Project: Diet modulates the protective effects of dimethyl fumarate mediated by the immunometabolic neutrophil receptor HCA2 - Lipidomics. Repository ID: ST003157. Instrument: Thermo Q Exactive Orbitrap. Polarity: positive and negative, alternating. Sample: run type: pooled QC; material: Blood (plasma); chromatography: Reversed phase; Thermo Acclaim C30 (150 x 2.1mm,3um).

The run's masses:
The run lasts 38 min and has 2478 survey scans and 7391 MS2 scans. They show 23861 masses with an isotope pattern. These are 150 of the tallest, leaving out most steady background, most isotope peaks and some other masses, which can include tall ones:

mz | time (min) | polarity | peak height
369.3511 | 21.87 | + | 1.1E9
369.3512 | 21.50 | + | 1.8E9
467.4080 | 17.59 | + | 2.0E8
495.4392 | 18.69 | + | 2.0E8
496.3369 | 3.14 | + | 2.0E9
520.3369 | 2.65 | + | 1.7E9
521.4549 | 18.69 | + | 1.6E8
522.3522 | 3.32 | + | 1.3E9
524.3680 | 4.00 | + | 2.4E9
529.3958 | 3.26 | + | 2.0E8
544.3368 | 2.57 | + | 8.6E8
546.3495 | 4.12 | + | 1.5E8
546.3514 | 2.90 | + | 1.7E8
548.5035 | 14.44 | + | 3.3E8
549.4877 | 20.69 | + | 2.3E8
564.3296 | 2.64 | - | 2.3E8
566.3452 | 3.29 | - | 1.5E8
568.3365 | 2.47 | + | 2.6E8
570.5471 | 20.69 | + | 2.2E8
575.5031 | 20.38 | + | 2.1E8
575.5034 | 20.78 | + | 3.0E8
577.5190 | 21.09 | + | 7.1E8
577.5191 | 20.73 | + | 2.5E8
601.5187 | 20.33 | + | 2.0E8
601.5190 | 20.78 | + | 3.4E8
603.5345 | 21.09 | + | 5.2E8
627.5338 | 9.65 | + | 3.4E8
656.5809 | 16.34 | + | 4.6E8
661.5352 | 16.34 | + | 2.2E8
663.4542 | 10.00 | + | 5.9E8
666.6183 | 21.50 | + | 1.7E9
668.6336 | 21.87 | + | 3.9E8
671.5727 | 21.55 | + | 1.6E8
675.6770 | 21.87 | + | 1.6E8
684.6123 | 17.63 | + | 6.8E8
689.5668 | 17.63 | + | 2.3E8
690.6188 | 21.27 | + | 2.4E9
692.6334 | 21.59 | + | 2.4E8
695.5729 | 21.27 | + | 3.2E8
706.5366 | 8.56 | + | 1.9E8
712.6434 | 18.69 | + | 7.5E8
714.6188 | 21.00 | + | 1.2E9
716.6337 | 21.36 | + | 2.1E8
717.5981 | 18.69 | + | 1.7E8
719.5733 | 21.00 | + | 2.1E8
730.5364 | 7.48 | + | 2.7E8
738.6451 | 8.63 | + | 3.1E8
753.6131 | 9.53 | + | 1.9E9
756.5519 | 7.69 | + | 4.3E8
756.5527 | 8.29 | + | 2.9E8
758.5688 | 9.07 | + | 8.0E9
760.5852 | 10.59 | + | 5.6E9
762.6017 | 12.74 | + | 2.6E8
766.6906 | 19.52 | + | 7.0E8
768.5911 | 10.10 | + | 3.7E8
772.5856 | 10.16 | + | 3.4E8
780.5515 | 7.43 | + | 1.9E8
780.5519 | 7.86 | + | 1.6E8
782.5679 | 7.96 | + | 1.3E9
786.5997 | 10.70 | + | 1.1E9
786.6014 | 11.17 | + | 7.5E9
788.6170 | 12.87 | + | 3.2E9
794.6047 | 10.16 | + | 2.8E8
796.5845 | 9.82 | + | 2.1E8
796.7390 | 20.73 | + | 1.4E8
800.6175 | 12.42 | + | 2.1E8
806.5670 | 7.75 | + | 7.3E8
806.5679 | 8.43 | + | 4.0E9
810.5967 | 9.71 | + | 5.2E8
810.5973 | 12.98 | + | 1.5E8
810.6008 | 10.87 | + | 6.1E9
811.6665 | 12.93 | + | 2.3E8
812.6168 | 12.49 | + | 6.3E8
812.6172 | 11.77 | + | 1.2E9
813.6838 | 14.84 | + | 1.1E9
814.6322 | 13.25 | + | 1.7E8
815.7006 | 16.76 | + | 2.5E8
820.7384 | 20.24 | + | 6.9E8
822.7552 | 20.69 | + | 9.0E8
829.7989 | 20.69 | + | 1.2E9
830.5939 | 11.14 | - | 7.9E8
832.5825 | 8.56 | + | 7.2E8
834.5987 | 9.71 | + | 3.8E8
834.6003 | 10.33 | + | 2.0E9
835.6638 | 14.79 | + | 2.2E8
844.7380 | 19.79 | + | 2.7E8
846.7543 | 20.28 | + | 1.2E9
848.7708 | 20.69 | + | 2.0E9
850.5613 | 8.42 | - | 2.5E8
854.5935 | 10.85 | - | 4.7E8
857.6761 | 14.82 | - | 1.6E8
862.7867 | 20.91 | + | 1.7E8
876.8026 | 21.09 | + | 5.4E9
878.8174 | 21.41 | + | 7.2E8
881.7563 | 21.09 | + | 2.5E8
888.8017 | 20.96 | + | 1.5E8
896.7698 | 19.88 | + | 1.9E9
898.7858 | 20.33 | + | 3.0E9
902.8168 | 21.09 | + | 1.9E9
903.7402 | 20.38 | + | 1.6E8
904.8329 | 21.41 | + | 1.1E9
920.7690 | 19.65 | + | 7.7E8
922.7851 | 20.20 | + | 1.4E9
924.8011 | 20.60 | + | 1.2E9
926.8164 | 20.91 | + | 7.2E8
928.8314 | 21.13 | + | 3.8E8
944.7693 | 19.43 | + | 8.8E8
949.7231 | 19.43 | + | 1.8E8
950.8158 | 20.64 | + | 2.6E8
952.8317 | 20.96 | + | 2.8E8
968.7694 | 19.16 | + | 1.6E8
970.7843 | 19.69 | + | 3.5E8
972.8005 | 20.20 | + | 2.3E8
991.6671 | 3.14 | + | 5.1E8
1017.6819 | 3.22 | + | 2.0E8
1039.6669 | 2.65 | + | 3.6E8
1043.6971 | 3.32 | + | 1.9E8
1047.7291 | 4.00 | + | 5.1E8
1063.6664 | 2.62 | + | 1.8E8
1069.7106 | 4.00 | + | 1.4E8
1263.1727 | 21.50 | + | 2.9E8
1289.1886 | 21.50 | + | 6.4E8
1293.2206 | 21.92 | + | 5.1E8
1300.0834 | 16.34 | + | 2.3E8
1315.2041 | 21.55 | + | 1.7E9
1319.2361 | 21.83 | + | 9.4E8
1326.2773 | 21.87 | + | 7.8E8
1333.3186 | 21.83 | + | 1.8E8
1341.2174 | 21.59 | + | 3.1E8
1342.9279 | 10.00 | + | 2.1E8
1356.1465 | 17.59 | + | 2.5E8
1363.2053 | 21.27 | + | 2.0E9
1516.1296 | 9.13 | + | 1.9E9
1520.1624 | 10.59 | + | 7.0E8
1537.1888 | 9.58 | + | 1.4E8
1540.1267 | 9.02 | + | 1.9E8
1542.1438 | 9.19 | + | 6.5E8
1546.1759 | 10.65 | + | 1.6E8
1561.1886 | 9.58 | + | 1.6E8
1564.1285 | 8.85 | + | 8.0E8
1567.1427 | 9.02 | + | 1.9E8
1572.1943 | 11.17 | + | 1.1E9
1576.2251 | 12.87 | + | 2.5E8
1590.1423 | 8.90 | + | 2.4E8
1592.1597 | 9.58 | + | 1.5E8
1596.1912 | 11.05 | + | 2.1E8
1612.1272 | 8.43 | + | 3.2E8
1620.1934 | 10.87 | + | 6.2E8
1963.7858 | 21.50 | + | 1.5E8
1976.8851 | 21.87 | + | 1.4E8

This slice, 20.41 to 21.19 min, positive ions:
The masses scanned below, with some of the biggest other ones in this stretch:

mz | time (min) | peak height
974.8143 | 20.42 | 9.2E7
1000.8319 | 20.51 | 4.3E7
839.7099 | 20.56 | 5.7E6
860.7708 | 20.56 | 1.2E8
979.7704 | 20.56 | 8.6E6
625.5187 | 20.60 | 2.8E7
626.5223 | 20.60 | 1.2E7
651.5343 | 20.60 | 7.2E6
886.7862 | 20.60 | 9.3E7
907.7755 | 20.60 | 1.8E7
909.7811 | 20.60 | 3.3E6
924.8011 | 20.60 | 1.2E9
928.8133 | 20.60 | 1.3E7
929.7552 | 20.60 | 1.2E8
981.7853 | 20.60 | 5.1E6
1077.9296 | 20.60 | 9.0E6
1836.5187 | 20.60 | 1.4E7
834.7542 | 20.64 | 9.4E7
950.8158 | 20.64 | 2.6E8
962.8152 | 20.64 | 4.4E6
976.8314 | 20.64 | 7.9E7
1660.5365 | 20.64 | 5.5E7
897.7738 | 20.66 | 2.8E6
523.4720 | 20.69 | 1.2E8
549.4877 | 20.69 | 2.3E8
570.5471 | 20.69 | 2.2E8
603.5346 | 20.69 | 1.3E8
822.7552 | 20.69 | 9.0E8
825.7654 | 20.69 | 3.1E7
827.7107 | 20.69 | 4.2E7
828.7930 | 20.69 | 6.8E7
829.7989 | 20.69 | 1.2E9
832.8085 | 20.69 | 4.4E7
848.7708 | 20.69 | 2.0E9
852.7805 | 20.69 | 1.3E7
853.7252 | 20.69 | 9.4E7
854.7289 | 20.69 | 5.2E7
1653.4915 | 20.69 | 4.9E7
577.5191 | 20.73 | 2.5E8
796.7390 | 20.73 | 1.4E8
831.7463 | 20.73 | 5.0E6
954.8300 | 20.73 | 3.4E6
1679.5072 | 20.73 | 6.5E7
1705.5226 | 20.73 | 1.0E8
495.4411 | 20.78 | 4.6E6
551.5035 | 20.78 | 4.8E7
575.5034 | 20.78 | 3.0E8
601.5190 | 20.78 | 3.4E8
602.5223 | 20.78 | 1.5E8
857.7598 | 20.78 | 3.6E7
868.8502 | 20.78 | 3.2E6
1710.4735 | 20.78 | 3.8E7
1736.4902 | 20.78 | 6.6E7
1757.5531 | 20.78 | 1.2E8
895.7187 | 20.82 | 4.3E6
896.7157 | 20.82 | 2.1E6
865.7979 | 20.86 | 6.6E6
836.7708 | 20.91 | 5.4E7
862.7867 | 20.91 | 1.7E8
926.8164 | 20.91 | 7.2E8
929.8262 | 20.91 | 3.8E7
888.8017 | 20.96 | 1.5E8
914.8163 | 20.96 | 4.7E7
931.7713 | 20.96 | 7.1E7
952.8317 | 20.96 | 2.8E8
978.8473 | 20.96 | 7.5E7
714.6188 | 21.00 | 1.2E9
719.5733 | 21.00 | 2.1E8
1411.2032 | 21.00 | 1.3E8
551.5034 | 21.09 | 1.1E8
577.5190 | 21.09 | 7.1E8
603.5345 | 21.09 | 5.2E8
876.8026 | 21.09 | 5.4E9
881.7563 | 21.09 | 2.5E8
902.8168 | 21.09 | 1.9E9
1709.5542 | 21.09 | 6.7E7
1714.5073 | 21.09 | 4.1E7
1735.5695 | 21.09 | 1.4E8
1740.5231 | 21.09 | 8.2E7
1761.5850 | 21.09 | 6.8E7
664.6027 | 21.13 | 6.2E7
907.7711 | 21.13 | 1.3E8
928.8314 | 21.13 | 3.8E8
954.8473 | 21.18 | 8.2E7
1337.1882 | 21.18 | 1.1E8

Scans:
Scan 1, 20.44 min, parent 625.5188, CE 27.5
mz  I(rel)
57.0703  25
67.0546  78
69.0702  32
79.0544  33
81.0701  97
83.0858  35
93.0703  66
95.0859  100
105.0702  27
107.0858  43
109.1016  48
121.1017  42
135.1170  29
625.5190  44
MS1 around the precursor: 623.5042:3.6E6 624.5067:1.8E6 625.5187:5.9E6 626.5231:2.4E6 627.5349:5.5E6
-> Ion C41H69O4+, likely [M+H-H2O]+ of C41H70O5; structure open. (p = 0.90). Likely class: Glycerolipids.
Peak assignments:
57.0703: C4H9+
67.0546: C5H7+
69.0702: C5H9+
79.0544: C6H7+
81.0701: C6H9+
83.0858: C6H11+
93.0703: C7H9+
95.0859: C7H11+
105.0702: C8H9+
107.0858: C8H11+
109.1016: C8H13+
121.1017: C9H13+
135.1170: C10H15+
625.5190: C41H69O4+ (precursor)

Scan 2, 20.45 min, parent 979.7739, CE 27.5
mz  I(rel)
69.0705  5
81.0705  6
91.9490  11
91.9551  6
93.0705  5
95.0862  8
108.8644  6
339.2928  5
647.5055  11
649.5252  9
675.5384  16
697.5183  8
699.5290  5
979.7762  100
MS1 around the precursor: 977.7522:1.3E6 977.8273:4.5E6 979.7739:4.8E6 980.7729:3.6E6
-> Best ion formula, uncertain: C63H104NaO6+.
Peak assignments:
69.0705: C5H9+
81.0705: C6H9+
93.0705: C7H9+
95.0862: C7H11+
339.2928: C21H39O3+
649.5252: C43H69O4+
699.5290: C45H72NaO4+
979.7762: C63H104NaO6+ (precursor)

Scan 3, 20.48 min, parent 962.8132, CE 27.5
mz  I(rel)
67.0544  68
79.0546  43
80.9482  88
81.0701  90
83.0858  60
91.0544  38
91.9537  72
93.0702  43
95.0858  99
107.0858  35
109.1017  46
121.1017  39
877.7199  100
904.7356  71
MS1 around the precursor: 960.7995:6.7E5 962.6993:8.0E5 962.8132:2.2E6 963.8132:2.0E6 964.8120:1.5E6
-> Best ion formula, uncertain: C62H108NO6+. This scan alone may not settle the call. (p = 0.75).
Peak assignments:
67.0544: C5H7+
79.0546: C6H7+
81.0701: C6H9+
83.0858: C6H11+
91.0544: C7H7+
93.0702: C7H9+
95.0858: C7H11+
107.0858: C8H11+
109.1017: C8H13+
121.1017: C9H13+
904.7356: C58H98NO6+

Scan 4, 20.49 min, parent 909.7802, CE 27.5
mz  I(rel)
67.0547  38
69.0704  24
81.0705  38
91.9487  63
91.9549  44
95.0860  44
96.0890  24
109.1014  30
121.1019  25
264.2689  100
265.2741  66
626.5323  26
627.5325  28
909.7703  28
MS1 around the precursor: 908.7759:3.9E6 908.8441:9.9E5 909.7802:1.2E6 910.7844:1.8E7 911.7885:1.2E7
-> Best ion formula, uncertain: C59H103O6+. What was isolated is the M+2 isotope of that ion.

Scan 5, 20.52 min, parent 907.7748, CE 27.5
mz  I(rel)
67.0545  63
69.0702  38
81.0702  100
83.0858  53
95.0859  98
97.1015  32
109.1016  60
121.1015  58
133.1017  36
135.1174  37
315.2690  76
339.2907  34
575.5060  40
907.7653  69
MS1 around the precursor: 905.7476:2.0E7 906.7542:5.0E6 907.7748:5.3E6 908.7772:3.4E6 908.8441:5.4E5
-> Fragments with one fitting formula: 135.1174 C10H15+, 133.1017 C10H13+, 121.1015 C9H13+, 109.1016 C8H13+, 97.1015 C7H13+, 95.0859 C7H11+, 83.0858 C6H11+, 81.0702 C6H9+, 69.0702 C5H9+, 67.0545 C5H7+. No confident formula. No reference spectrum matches.

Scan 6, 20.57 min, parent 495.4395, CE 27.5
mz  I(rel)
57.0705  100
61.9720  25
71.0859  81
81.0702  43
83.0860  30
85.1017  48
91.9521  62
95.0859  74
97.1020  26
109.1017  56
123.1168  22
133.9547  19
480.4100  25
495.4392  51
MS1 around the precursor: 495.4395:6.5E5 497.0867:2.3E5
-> Best ion formula, uncertain: C31H59O4+.
Peak assignments:
57.0705: C4H9+
71.0859: C5H11+
81.0702: C6H9+
83.0860: C6H11+
85.1017: C6H13+
95.0859: C7H11+
97.1020: C7H13+
109.1017: C8H13+
123.1168: C9H15+
495.4392: C31H59O4+ (precursor)

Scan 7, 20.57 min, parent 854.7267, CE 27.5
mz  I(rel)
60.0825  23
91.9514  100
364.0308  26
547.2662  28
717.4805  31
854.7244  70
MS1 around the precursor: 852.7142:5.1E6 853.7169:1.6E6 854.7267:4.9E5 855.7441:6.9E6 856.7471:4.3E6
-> Best ion formula, uncertain: C53H98NaO6+. What was isolated is the M+1 isotope of that ion.

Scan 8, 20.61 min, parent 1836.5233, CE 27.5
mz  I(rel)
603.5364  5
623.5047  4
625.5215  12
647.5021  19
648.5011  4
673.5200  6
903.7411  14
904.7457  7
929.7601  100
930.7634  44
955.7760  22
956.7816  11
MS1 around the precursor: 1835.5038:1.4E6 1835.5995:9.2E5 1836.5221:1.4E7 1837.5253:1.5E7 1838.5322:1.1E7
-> Composition C118H204NaO12+; not identified further. Another ion of the same compound would help confirm this. Much of the strong signal is not assigned to this ion.

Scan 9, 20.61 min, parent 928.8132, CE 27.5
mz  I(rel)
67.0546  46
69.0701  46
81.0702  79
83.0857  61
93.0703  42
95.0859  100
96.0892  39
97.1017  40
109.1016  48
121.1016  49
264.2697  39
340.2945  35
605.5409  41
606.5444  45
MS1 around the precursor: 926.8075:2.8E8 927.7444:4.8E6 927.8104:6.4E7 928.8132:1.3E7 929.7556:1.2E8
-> Fragments with one fitting formula: 121.1016 C9H13+, 109.1016 C8H13+, 97.1017 C7H13+, 95.0859 C7H11+, 93.0703 C7H9+, 83.0857 C6H11+, 81.0702 C6H9+, 69.0701 C5H9+, 67.0546 C5H7+. No confident formula. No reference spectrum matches.

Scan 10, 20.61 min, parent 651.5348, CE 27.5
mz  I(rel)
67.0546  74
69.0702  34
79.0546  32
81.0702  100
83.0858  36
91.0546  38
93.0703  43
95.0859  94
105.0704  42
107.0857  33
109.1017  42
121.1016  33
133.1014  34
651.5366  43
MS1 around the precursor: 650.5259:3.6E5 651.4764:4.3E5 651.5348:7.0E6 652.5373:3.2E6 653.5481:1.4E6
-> Fragments with one fitting formula: 133.1014 C10H13+, 121.1016 C9H13+, 109.1017 C8H13+, 107.0857 C8H11+, 105.0704 C8H9+, 95.0859 C7H11+, 93.0703 C7H9+, 91.0546 C7H7+, 83.0858 C6H11+, 81.0702 C6H9+, 79.0546 C6H7+, 69.0702 C5H9+, 67.0546 C5H7+. Formula candidates: C43H71O4+ 0.50. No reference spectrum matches.

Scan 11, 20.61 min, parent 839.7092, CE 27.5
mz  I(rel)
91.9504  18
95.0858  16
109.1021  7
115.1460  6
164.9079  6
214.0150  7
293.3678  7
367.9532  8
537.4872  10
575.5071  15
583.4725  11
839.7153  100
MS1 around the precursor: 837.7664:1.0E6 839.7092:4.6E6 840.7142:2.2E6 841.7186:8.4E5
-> Composition C52H96NaO6+; not identified further. (p = 0.95). Likely class: Glycerolipids. This scan alone may not settle the call.
Peak assignments:
95.0858: C7H11+
109.1021: C8H13+
583.4725: C36H64NaO4+
839.7153: C52H96NaO6+ (precursor)

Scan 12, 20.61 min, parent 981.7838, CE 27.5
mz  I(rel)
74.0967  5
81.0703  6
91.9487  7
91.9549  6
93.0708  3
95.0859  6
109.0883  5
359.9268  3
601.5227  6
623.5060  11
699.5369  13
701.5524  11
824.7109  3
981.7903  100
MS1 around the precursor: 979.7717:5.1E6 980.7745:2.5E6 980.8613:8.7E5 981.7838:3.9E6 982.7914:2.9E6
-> Fragments with one fitting formula: 95.0859 C7H11+, 93.0708 C7H9+, 81.0703 C6H9+, 74.0967 C4H12N+. No confident formula. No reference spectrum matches.

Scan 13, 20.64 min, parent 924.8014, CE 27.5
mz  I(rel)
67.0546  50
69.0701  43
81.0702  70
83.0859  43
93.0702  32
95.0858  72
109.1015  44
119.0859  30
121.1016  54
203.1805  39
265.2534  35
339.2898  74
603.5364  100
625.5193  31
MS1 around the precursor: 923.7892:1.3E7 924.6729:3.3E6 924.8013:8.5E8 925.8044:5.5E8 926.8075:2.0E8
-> Lipid: TG 56:6 (C59H102O6, [M+NH4]+).
Peak assignments:
67.0546: C5H7+
69.0701: C5H9+
81.0702: C6H9+
83.0859: C6H11+
93.0702: C7H9+
95.0858: C7H11+
109.1015: C8H13+
119.0859: C9H11+
121.1016: C9H13+
203.1805: C15H23+
265.2534: C18H33O+
339.2898: C21H39O3+
603.5364: C39H71O4+
625.5193: C41H69O4+

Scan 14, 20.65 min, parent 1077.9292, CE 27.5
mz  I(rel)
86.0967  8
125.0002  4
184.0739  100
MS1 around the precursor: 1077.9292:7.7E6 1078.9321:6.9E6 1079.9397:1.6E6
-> Best ion formula, uncertain: C65H126N2O7P+. (p = 0.64).
Peak assignments:
86.0967: C5H12N+
125.0002: C2H6O4P+
184.0739: C5H15NO4P+

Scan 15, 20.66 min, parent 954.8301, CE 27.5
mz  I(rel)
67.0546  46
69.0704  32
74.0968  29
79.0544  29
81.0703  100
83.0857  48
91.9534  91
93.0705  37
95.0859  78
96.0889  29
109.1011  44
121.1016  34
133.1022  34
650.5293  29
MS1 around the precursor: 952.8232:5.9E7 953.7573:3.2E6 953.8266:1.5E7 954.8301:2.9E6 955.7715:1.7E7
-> Fragments with one fitting formula: 133.1022 C10H13+, 121.1016 C9H13+, 95.0859 C7H11+, 93.0705 C7H9+, 83.0857 C6H11+, 81.0703 C6H9+, 79.0544 C6H7+, 74.0968 C4H12N+, 69.0704 C5H9+, 67.0546 C5H7+. No confident formula. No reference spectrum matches.

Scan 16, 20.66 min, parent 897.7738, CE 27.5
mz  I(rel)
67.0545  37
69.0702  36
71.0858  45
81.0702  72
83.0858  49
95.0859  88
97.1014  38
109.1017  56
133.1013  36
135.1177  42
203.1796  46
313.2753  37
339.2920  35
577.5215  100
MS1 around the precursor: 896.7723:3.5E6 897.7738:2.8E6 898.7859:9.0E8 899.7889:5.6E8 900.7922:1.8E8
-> Best ion formula, uncertain: C57H102NO6+.

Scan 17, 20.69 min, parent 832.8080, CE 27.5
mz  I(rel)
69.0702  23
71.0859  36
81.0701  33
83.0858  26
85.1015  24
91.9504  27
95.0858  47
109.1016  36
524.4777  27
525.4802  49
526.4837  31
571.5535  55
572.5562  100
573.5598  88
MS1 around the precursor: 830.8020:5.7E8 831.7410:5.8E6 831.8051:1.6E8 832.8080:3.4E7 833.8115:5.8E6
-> Fragments with one fitting formula: 109.1016 C8H13+, 95.0858 C7H11+, 85.1015 C6H13+, 83.0858 C6H11+, 81.0701 C6H9+, 71.0859 C5H11+, 69.0702 C5H9+. No confident formula. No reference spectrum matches.

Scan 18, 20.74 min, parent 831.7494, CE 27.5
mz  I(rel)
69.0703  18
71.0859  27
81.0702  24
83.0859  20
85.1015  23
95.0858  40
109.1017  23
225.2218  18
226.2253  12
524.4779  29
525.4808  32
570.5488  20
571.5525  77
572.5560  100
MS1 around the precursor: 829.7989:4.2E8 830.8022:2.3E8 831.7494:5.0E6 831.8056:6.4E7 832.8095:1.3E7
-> Fragments with one fitting formula: 109.1017 C8H13+, 95.0858 C7H11+, 85.1015 C6H13+, 83.0859 C6H11+, 81.0702 C6H9+, 71.0859 C5H11+, 69.0703 C5H9+. No confident formula. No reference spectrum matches. The spectrum may be mixed.

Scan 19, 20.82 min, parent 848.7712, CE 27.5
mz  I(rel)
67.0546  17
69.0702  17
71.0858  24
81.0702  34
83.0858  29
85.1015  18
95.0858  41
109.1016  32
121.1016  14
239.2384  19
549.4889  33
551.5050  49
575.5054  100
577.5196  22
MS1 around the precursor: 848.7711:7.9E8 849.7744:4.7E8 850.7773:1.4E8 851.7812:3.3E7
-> Lipid: TG 50:2 (C53H98O6, [M+NH4]+).
Peak assignments:
67.0546: C5H7+
69.0702: C5H9+
71.0858: C5H11+
81.0702: C6H9+
83.0858: C6H11+
85.1015: C6H13+
95.0858: C7H11+
109.1016: C8H13+
121.1016: C9H13+
239.2384: C16H31O+
549.4889: C35H65O4+
551.5050: C35H67O4+
575.5054: C37H67O4+
577.5196: C37H69O4+

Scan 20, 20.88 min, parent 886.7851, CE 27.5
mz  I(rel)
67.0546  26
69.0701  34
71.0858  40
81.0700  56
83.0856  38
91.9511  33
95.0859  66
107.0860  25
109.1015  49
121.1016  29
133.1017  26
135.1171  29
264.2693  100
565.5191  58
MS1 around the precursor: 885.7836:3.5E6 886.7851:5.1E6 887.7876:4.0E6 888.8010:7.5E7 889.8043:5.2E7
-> Composition C56H104NO6+; not identified further. (p = 0.99). Likely class: Glycerolipids.
Peak assignments:
67.0546: C5H7+
69.0701: C5H9+
71.0858: C5H11+
81.0700: C6H9+
83.0856: C6H11+
95.0859: C7H11+
107.0860: C8H11+
109.1015: C8H13+
121.1016: C9H13+
133.1017: C10H13+
135.1171: C10H15+
264.2693: C18H34N+
565.5191: C36H69O4+

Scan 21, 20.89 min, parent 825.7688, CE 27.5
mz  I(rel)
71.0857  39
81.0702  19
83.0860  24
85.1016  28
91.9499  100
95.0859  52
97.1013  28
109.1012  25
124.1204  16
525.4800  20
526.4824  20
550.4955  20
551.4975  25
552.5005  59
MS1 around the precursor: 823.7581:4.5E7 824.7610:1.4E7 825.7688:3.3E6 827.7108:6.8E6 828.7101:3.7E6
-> Fragments with one fitting formula: 109.1012 C8H13+, 97.1013 C7H13+, 95.0859 C7H11+, 85.1016 C6H13+, 83.0860 C6H11+, 81.0702 C6H9+, 71.0857 C5H11+. No confident formula. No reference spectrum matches.

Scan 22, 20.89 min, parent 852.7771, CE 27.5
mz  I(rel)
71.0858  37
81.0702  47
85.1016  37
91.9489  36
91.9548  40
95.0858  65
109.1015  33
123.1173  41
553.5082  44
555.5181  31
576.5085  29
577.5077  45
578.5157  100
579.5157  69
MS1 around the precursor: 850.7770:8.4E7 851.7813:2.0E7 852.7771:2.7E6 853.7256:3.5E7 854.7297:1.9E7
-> Fragments with one fitting formula: 123.1173 C9H15+, 109.1015 C8H13+, 95.0858 C7H11+, 85.1016 C6H13+, 81.0702 C6H9+, 71.0858 C5H11+. No confident formula. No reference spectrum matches.

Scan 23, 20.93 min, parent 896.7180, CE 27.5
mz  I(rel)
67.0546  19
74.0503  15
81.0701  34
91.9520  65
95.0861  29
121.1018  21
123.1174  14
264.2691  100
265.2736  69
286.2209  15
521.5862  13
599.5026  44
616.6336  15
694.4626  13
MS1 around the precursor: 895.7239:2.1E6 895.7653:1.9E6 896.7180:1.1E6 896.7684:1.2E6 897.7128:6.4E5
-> Fragments with one fitting formula: 123.1174 C9H15+, 121.1018 C9H13+, 95.0861 C7H11+, 81.0701 C6H9+, 67.0546 C5H7+. No confident formula. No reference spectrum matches. The spectrum may be mixed.

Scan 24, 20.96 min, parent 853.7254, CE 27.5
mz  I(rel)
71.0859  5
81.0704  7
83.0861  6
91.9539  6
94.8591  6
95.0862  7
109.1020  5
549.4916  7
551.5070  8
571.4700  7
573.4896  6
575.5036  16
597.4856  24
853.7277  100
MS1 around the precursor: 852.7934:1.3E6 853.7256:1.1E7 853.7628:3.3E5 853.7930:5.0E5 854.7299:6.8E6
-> Appears at about the same time as scan 19, and together they fit one molecule, C53H98O6, as [M+NH4]+ there and [M+Na]+ here. That would make the ion C53H98NaO6+.
Peak assignments:
71.0859: C5H11+
81.0704: C6H9+
83.0861: C6H11+
95.0862: C7H11+
109.1020: C8H13+
597.4856: C37H66NaO4+
853.7277: C53H98NaO6+ (precursor)

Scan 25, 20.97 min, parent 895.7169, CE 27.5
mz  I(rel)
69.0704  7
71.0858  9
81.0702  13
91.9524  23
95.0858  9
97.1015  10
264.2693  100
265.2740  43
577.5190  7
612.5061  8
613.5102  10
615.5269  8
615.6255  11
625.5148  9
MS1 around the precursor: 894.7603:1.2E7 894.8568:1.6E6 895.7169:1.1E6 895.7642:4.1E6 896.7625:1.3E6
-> Composition C55H100KO6+; not identified further. Another ion of the same compound would help confirm this. Much of the strong signal is not assigned to this ion. The spectrum may be mixed.

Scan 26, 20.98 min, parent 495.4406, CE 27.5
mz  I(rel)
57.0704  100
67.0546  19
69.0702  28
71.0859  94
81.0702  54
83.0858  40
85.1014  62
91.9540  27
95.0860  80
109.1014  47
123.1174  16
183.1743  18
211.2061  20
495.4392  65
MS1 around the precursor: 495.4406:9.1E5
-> Best ion formula, uncertain: C31H59O4+.
Peak assignments:
57.0704: C4H9+
67.0546: C5H7+
69.0702: C5H9+
71.0859: C5H11+
81.0702: C6H9+
83.0858: C6H11+
85.1014: C6H13+
95.0860: C7H11+
109.1014: C8H13+
123.1174: C9H15+
183.1743: C12H23O+
211.2061: C14H27O+
495.4392: C31H59O4+ (precursor)

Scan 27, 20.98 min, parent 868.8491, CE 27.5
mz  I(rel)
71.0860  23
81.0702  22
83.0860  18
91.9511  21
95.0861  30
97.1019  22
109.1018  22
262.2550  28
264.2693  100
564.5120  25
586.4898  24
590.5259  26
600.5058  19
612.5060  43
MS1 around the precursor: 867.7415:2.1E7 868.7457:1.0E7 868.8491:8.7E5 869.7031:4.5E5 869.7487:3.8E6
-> Fragments with one fitting formula: 109.1018 C8H13+, 97.1019 C7H13+, 95.0861 C7H11+, 83.0860 C6H11+, 81.0702 C6H9+, 71.0860 C5H11+. No confident formula. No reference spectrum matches. The spectrum may be mixed.

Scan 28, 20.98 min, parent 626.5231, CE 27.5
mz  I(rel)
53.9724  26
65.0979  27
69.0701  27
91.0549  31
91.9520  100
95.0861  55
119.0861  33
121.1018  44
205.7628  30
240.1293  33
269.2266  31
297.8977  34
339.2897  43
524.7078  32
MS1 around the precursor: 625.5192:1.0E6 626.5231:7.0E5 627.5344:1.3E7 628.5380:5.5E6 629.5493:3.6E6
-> Best ion formula, uncertain: C41H69O4+. What was isolated is the M+1 isotope of that ion.

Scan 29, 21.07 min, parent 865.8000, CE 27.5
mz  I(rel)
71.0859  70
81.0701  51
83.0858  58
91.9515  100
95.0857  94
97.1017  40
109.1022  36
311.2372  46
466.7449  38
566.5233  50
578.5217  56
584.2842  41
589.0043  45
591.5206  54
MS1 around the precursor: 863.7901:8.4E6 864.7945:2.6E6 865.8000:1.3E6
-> Composition C53H105N2O6+; not identified further. Another ion of the same compound would help confirm this. (p = 0.94).
Peak assignments:
71.0859: C5H11+
81.0701: C6H9+
83.0858: C6H11+
95.0857: C7H11+
97.1017: C7H13+
109.1022: C8H13+
311.2372: C22H31O+

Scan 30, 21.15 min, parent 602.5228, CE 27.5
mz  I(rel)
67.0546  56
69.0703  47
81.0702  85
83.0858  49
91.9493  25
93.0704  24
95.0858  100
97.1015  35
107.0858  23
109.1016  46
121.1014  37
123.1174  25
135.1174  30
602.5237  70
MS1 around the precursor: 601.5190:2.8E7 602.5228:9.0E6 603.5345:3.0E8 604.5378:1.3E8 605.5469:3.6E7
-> Fragments with one fitting formula: 135.1174 C10H15+, 123.1174 C9H15+, 121.1014 C9H13+, 109.1016 C8H13+, 107.0858 C8H11+, 97.1015 C7H13+, 95.0858 C7H11+, 93.0704 C7H9+, 83.0858 C6H11+, 81.0702 C6H9+, 69.0703 C5H9+, 67.0546 C5H7+. Formula candidates: C37H68N3O3+ 0.09. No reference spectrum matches.

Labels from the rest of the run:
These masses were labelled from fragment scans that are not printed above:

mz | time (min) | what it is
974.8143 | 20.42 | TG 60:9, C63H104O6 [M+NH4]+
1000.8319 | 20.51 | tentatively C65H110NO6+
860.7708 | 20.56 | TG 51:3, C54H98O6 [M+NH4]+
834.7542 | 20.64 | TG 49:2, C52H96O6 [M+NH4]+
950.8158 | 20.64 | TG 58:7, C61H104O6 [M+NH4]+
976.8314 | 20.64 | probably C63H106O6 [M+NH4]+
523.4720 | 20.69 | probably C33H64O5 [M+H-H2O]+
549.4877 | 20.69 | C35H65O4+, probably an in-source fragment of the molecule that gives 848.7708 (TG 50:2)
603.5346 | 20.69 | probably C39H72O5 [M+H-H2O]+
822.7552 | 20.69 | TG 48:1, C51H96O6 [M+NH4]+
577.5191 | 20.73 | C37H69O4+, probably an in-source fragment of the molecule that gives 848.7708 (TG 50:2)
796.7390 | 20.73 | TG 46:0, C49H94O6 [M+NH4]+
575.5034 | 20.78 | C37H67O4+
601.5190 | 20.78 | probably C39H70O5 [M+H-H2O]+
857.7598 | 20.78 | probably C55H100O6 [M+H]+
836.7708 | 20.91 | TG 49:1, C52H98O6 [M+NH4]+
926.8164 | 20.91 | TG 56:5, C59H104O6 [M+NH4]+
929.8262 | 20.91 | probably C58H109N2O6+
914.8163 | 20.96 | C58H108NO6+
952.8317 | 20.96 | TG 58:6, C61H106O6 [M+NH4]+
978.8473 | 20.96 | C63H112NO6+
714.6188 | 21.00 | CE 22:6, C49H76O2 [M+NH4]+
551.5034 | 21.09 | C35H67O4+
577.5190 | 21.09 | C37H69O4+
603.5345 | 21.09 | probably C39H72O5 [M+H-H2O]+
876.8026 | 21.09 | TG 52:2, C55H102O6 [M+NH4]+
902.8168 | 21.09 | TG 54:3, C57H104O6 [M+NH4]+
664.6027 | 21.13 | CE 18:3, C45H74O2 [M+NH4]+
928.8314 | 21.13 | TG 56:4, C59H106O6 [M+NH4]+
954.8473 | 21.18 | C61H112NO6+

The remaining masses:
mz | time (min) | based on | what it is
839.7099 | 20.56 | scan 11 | probably C52H96NaO6+
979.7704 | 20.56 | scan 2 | tentatively C63H104NaO6+
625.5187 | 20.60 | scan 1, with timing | C41H69O4+, probably an in-source fragment of the molecule that gives 924.8011 (TG 56:6)
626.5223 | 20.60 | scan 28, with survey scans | probably an isotope peak of 625.5187
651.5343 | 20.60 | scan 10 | unknown
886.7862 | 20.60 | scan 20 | C56H104NO6+
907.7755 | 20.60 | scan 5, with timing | probably [M+H]+ of the molecule that gives 924.8011 (TG 56:6)
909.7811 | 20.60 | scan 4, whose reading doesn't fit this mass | unknown
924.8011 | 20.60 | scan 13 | TG 56:6, C59H102O6 [M+NH4]+
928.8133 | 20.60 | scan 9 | unknown
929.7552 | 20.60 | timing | probably [M+Na]+ of the molecule that gives 924.8011 (TG 56:6)
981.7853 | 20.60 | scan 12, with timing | probably [M+Na]+ of the molecule that gives 976.8314 (C63H106O6)
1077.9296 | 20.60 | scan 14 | tentatively C65H126N2O7P+
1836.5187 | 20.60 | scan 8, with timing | probably [2M+Na]+ of the molecule that gives 924.8011 (TG 56:6)
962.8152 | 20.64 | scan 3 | tentatively C62H108NO6+
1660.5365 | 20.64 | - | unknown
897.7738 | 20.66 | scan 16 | perhaps an isotope peak of C57H102NO6+
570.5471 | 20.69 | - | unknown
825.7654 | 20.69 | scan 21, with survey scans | probably an isotope peak of 822.7552
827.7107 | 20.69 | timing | probably [M+Na]+ of the molecule that gives 822.7552 (TG 48:1)
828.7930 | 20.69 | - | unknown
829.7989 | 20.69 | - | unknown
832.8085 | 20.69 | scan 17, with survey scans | probably an isotope peak of 829.7989
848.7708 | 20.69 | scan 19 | TG 50:2, C53H98O6 [M+NH4]+
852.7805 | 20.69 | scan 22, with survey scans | probably an isotope peak of 848.7708
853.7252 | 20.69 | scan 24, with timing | probably [M+Na]+ of the molecule that gives 848.7708 (TG 50:2)
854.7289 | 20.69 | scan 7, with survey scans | probably an isotope peak of 853.7252
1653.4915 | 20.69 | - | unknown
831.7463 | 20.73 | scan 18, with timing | probably [M+H]+ of the molecule that gives 848.7708 (TG 50:2)
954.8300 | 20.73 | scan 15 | unknown
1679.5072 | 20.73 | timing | probably [2M+NH4]+ of the molecule that gives 848.7708 (TG 50:2)
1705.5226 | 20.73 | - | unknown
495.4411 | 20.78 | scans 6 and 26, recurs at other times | tentatively C31H59O4+ (perhaps background, or a peak's tail)
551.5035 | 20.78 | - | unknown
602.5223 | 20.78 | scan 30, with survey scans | probably an isotope peak of 601.5190
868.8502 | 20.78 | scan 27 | unknown
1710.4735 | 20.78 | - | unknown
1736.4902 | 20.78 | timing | probably [2M+Na]+ of the molecule that gives 857.7598 (C55H100O6)
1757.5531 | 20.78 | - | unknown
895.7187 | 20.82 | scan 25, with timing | probably [M+K]+ of the molecule that gives 857.7598 (C55H100O6)
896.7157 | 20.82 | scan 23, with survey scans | probably an isotope peak of 895.7187
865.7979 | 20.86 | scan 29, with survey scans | probably an isotope peak of 862.7867, and not the ion that its scan alone suggests
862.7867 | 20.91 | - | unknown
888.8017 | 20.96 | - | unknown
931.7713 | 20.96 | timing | probably [M+Na]+ of the molecule that gives 926.8164 (TG 56:5)
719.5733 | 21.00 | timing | probably [M+Na]+ of the molecule that gives 714.6188 (CE 22:6)
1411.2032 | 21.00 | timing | probably [2M+NH4]+ of the molecule that gives 714.6188 (CE 22:6)
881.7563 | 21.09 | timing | probably [M+Na]+ of the molecule that gives 876.8026 (TG 52:2)
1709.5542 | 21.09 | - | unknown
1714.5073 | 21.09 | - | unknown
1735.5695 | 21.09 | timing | probably [2M+NH4]+ of the molecule that gives 876.8026 (TG 52:2)
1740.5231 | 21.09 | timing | probably [2M+Na]+ of the molecule that gives 876.8026 (TG 52:2)
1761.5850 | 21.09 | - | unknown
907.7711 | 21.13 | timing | probably [M+Na]+ of the molecule that gives 902.8168 (TG 54:3)
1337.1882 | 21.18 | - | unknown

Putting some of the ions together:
- At 20.60 min, 5 masses probably come from one molecule, TG 56:6 (C59H102O6): 924.8011 [M+NH4]+, 907.7755 [M+H]+, 929.7552 [M+Na]+, 1836.5187 [2M+Na]+ and 625.5187 fragment.
- At 20.64 min, 2 masses probably come from one molecule, C63H106O6: 976.8314 [M+NH4]+ and 981.7853 [M+Na]+.
- At 20.69 min, 6 masses probably come from one molecule, TG 50:2 (C53H98O6): 848.7708 [M+NH4]+, 831.7463 [M+H]+, 853.7252 [M+Na]+, 1679.5072 [2M+NH4]+, 549.4877 fragment and 577.5191 fragment.
- At 20.69 min, 2 masses probably come from one molecule, TG 48:1 (C51H96O6): 822.7552 [M+NH4]+ and 827.7107 [M+Na]+.
- At 20.78 min, 3 masses probably come from one molecule, C55H100O6: 857.7598 [M+H]+, 895.7187 [M+K]+ and 1736.4902 [2M+Na]+.
- At 20.91 min, 2 masses probably come from one molecule, TG 56:5 (C59H104O6): 926.8164 [M+NH4]+ and 931.7713 [M+Na]+.
- At 21.00 min, 3 masses probably come from one molecule, CE 22:6 (C49H76O2): 714.6188 [M+NH4]+, 719.5733 [M+Na]+ and 1411.2032 [2M+NH4]+.
- At 21.09 min, 4 masses probably come from one molecule, TG 52:2 (C55H102O6): 876.8026 [M+NH4]+, 881.7563 [M+Na]+, 1740.5231 [2M+Na]+ and 1735.5695 [2M+NH4]+.
- At 21.09 min, 2 masses probably come from one molecule, TG 54:3 (C57H104O6): 902.8168 [M+NH4]+ and 907.7711 [M+Na]+.